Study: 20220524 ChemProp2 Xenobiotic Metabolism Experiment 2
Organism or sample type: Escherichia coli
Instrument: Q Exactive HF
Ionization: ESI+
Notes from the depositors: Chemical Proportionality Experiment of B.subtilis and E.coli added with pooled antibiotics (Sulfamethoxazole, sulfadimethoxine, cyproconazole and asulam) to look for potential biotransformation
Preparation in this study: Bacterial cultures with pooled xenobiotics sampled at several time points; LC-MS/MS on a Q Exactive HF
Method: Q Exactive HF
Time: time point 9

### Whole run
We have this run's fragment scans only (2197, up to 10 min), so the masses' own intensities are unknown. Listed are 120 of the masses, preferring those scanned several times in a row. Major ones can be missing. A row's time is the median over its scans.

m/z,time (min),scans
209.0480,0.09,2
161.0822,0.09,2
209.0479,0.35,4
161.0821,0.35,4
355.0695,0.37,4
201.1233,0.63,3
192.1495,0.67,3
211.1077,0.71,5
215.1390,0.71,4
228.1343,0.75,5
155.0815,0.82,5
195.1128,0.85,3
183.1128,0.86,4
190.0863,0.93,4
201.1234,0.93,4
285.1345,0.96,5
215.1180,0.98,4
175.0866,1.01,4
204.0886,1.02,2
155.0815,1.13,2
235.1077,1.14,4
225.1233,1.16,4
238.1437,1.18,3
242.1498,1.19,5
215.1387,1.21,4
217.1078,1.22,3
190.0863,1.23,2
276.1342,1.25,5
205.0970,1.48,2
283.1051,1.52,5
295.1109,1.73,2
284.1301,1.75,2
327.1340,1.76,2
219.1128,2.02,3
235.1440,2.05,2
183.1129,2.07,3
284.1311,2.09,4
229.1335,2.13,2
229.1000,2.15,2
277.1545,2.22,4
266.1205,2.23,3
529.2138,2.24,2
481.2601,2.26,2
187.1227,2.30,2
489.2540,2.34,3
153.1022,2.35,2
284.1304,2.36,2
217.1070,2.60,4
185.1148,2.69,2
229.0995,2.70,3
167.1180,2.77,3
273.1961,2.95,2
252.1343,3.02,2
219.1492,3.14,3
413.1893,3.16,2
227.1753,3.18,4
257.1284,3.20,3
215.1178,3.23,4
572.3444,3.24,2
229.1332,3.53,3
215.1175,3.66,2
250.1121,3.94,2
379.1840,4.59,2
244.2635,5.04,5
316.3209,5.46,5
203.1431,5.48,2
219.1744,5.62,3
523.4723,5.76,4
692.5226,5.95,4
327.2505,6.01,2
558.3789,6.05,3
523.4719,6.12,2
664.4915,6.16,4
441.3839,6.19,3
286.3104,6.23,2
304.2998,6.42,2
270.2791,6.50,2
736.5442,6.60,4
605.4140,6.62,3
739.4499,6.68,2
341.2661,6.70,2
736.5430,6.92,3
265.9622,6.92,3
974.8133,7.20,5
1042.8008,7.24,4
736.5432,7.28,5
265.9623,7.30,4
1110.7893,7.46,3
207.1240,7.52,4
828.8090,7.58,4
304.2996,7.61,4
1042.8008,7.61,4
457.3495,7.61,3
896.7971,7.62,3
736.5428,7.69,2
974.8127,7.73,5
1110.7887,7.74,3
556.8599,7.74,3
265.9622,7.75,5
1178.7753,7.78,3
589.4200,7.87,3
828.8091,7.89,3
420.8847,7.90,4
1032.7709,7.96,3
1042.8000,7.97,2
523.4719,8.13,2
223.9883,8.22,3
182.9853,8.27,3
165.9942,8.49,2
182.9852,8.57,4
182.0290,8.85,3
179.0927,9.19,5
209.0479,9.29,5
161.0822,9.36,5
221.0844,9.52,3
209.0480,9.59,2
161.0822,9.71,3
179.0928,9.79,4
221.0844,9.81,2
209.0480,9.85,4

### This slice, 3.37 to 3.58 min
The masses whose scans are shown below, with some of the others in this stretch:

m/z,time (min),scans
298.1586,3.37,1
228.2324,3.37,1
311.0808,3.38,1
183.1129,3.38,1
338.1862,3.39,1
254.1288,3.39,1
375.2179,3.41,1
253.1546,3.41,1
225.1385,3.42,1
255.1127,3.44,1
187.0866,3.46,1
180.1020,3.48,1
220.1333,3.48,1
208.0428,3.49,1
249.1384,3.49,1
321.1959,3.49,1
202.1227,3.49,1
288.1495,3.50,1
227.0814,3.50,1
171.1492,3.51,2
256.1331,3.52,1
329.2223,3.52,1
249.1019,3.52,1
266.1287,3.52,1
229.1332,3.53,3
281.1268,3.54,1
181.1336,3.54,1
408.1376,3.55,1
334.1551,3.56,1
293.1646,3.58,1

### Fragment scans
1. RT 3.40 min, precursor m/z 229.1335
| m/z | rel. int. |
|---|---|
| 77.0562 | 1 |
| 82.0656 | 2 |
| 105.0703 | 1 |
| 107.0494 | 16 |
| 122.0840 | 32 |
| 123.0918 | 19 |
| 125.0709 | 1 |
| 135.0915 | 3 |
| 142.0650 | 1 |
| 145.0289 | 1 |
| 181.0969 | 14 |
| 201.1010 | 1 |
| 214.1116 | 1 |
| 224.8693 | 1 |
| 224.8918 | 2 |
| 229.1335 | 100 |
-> Likely formula C14H16N2O ([M+H]+, ion C14H17N2O+).
Assigned peaks: m/z 82.0656 C5H8N+ | m/z 107.0494 C7H7O+ | m/z 122.0840 C7H10N2+• | m/z 123.0918 C7H11N2+ | m/z 135.0915 C8H11N2+ loss of C6H6O | m/z 229.1335 C14H17N2O+ precursor
Possible structures for C14H16N2O [M+H]+ (probability): 2-(3,6-dimethylpyrazin-2-yl)-1-phenylethanol, Cc1cnc(C)c(CC(O)c2ccccc2)n1 11% | other 89%

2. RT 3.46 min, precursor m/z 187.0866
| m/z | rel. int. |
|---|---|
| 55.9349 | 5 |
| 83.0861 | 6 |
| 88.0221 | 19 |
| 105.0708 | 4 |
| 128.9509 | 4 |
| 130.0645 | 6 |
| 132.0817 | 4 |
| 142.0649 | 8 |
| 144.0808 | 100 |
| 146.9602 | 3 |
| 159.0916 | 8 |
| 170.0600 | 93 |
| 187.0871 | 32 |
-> Likely formula C11H10N2O ([M+H]+, ion C11H11N2O+).
Assigned peaks: m/z 130.0645 C9H8N+ loss of C2H3NO | m/z 132.0817 C9H10N+ loss of C2HNO | m/z 142.0649 C10H8N+ loss of CH3NO | m/z 144.0808 C10H10N+ loss of HNCO | m/z 159.0916 C10H11N2+ loss of CO | m/z 170.0600 C11H8NO+ loss of NH3 | m/z 187.0871 C11H11N2O+ precursor
Possible structures for C11H10N2O [M+H]+ (probability): 3,9-dihydro-2H-pyrido[3,4-b]indol-1-ol, OC1=c2[nH]c3ccccc3c2=CCN1 23% | 1,2,4,9-tetrahydropyrido[3,4-b]indol-3-one, O=C1Cc2c([nH]c3ccccc23)CN1 3% | other 74%

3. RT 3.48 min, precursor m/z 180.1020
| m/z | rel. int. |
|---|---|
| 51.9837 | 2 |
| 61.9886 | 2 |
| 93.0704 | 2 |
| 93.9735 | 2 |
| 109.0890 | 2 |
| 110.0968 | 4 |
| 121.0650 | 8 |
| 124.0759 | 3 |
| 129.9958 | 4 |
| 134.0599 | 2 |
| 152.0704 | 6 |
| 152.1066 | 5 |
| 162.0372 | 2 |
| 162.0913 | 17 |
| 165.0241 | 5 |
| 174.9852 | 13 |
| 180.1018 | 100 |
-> Likely formula C10H13NO2 ([M+H]+, ion C10H14NO2+).
Assigned peaks: m/z 93.0704 C7H9+ loss of C3H5NO2 | m/z 110.0968 C7H12N+ loss of C3H2O2 | m/z 121.0650 C8H9O+ loss of C2H5NO | m/z 124.0759 C7H10NO+ loss of C3H4O | m/z 134.0599 C8H8NO+ loss of C2H6O | m/z 152.0704 C8H10NO2+ loss of C2H4 | m/z 152.1066 C9H14NO+ loss of CO | m/z 162.0913 C10H12NO+ loss of H2O | m/z 180.1018 C10H14NO2+ precursor

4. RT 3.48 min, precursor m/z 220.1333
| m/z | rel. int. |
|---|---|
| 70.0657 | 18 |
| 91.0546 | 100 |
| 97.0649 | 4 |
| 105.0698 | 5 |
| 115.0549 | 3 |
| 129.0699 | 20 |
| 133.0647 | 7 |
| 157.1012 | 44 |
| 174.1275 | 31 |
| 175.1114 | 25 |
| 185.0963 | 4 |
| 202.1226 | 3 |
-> Likely formula C13H17NO2 ([M+H]+, ion C13H18NO2+).
Assigned peaks: m/z 70.0657 C4H8N+ | m/z 91.0546 C7H7+ | m/z 105.0698 C8H9+ | m/z 129.0699 C10H9+ loss of C3H9NO2 | m/z 133.0647 C9H9O+ loss of C4H9NO | m/z 157.1012 C12H13+ loss of CH5NO2 | m/z 174.1275 C12H16N+ loss of CH2O2 | m/z 175.1114 C12H15O+ loss of CH3NO

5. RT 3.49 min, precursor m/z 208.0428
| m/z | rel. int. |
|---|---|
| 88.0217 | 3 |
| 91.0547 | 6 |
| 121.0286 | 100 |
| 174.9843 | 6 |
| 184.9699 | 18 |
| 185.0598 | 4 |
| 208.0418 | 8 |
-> Tentative composition C10H10NO2S+.
Assigned peaks: m/z 91.0547 C7H7+ | m/z 121.0286 C7H5O2+ loss of C3H5NS | m/z 208.0418 C10H10NO2S+ precursor

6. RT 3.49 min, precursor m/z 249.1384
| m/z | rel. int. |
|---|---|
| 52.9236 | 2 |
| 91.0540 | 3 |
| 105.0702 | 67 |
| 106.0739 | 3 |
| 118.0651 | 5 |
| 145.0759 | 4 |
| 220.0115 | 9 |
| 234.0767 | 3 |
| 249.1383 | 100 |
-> Composition C17H17N2+; not identified further.
Assigned peaks: m/z 91.0540 C7H7+ | m/z 105.0702 C8H9+ | m/z 118.0651 C8H8N+ | m/z 145.0759 C9H9N2+ | m/z 249.1383 C17H17N2+ precursor

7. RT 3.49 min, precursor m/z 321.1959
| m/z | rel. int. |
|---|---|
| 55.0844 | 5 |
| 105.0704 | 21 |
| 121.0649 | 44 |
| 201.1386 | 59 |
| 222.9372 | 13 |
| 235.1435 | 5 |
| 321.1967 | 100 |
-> Composition C21H25N2O+; not identified further.
Assigned peaks: m/z 105.0704 C8H9+ | m/z 121.0649 C8H9O+ | m/z 201.1386 C13H17N2+ | m/z 321.1967 C21H25N2O+ precursor

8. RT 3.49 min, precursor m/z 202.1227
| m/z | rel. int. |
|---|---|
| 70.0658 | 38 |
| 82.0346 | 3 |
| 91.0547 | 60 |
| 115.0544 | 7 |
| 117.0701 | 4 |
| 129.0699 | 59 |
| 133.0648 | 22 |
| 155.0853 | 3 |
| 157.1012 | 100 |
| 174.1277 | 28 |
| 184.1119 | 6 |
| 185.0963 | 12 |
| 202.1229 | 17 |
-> Appears at about the same time as scan 4, and together they fit one molecule, C13H17NO2, as [M+H]+ there and [M+H-H2O]+ here. The ion is then C13H16NO+.
Assigned peaks: m/z 70.0658 C4H8N+ | m/z 91.0547 C7H7+ | m/z 115.0544 C9H7+ loss of C4H9NO | m/z 129.0699 C10H9+ loss of C3H7NO | m/z 133.0648 C9H9O+ loss of C4H7N | m/z 157.1012 C12H13+ loss of CH3NO | m/z 174.1277 C12H16N+ loss of CO | m/z 184.1119 C13H14N+ loss of H2O | m/z 185.0963 C13H13O+ loss of NH3 | m/z 202.1229 C13H16NO+ precursor

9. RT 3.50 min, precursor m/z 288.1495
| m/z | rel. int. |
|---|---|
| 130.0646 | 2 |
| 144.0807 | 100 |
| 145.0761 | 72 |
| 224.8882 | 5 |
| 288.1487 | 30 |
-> Likely formula C19H17N3 ([M+H]+, ion C19H18N3+).
Assigned peaks: m/z 144.0807 C10H10N+ | m/z 145.0761 C9H9N2+ | m/z 288.1487 C19H18N3+ precursor

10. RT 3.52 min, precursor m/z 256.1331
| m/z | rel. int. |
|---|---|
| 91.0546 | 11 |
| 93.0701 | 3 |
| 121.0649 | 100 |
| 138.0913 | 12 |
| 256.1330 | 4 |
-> Tentatively N-[2-(4-hydroxyphenyl)ethyl]-2-phenylacetamide, O=C(Cc1ccccc1)NCCc1ccc(O)cc1 (C16H17NO2, [M+H]+).
Assigned peaks: m/z 91.0546 C7H7+ | m/z 121.0649 C8H9O+ | m/z 138.0913 C8H12NO+ | m/z 256.1330 C16H18NO2+ precursor
Possible structures for C16H17NO2 [M+H]+ (probability): N-[2-(4-hydroxyphenyl)ethyl]-2-phenylacetamide, O=C(Cc1ccccc1)NCCc1ccc(O)cc1 68% | other 32%

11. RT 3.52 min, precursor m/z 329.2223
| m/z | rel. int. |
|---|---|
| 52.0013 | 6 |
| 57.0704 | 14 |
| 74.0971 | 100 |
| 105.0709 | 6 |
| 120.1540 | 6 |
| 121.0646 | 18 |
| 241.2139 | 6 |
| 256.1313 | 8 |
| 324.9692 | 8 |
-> Likely formula C20H28N2O2 ([M+H]+, ion C20H29N2O2+).
Assigned peaks: m/z 57.0704 C4H9+ | m/z 74.0971 C4H12N+ | m/z 105.0709 C8H9+ | m/z 121.0646 C8H9O+

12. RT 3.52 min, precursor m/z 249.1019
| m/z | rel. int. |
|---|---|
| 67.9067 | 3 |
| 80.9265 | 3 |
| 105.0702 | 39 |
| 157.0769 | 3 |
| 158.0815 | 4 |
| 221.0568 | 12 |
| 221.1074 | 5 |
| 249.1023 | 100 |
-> Tentative composition C16H13N2O+.
Assigned peaks: m/z 105.0702 C8H9+ | m/z 157.0769 C10H9N2+ loss of C6H4O | m/z 221.1074 C15H13N2+ loss of CO | m/z 249.1023 C16H13N2O+ precursor

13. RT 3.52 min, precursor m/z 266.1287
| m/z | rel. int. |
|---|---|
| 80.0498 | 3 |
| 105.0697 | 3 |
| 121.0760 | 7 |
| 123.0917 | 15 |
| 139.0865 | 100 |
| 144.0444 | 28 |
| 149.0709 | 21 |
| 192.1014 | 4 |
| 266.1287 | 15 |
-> Likely formula C16H15N3O ([M+H]+, ion C16H16N3O+).
Assigned peaks: m/z 121.0760 C7H9N2+ | m/z 123.0917 C7H11N2+ | m/z 139.0865 C7H11N2O+ | m/z 144.0444 C9H6NO+ | m/z 149.0709 C8H9N2O+ | m/z 266.1287 C16H16N3O+ precursor

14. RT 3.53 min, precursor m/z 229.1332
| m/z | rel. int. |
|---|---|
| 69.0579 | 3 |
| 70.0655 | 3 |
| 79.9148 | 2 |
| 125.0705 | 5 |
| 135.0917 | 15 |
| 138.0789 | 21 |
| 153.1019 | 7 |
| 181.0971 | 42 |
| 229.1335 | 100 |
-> Likely formula C14H16N2O ([M+H]+, ion C14H17N2O+). A better scan would help confirm this.
Assigned peaks: m/z 70.0655 C4H8N+ | m/z 125.0705 C6H9N2O+ | m/z 135.0917 C8H11N2+ loss of C6H6O | m/z 138.0789 C7H10N2O+• | m/z 153.1019 C8H13N2O+ loss of C6H4 | m/z 229.1335 C14H17N2O+ precursor
Possible structures for C14H16N2O [M+H]+ (probability): 2-(3,6-dimethylpyrazin-2-yl)-1-phenylethanol, Cc1cnc(C)c(CC(O)c2ccccc2)n1 10% | other 90%

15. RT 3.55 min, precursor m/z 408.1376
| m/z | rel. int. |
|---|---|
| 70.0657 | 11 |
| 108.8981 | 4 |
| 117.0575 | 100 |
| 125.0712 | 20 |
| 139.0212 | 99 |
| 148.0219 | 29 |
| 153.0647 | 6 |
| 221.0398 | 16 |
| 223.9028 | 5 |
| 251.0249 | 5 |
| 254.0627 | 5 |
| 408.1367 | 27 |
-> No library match. No formula scored well. Small ions: 125.0712 C6H9N2O+, 70.0657 C4H8N+.

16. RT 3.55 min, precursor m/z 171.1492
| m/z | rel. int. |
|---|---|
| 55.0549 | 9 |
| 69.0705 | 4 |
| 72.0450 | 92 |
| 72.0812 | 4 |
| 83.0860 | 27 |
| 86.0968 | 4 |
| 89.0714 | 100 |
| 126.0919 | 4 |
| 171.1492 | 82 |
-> Likely formula C9H18N2O ([M+H]+, ion C9H19N2O+).
Assigned peaks: m/z 55.0549 C4H7+ | m/z 72.0450 C3H6NO+ loss of C6H13N | m/z 72.0812 C4H10N+ loss of C5H9NO | m/z 83.0860 C6H11+ loss of C3H8N2O | m/z 86.0968 C5H12N+ loss of C4H7NO | m/z 89.0714 C3H9N2O+ loss of C6H10 | m/z 171.1492 C9H19N2O+ precursor
Possible structures for C9H18N2O [M+H]+ (probability): 3-Cyclohexyl-1,1-dimethylurea, CN(C)C(=O)NC1CCCCC1 28% | other 72%

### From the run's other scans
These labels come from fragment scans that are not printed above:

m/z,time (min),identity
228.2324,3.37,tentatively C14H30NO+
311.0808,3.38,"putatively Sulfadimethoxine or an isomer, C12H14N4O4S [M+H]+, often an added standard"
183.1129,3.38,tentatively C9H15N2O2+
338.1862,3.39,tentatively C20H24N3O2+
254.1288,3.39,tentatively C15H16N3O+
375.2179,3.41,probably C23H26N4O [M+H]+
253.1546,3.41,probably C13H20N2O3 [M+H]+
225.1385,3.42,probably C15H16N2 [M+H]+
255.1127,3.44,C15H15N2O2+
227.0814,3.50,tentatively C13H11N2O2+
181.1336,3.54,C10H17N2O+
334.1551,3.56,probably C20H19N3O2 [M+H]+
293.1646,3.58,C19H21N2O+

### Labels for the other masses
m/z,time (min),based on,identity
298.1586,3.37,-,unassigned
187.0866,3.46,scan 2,probably C11H10N2O [M+H]+
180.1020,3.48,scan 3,probably C10H13NO2 [M+H]+
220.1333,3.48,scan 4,probably C13H17NO2 [M+H]+
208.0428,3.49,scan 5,tentatively C10H10NO2S+
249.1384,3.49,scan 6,C17H17N2+
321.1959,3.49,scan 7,C21H25N2O+
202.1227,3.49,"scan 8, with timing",probably [M+H-H2O]+ of the molecule that gives 220.1333 (C13H17NO2)
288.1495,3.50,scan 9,probably C19H17N3 [M+H]+
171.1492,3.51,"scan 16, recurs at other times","probably C9H18N2O [M+H]+ (perhaps background, or a peak's tail)"
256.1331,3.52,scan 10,"tentatively N-[2-(4-hydroxyphenyl)ethyl]-2-phenylacetamide, C16H17NO2 [M+H]+"
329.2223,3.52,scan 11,probably C20H28N2O2 [M+H]+
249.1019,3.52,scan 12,tentatively C16H13N2O+
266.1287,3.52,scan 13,probably C16H15N3O [M+H]+
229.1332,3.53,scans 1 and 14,probably C14H16N2O [M+H]+
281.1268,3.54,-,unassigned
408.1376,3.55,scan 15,unassigned

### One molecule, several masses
- At 3.48 min, 2 masses probably come from one molecule, C13H17NO2: 220.1333 [M+H]+ and 202.1227 [M+H-H2O]+.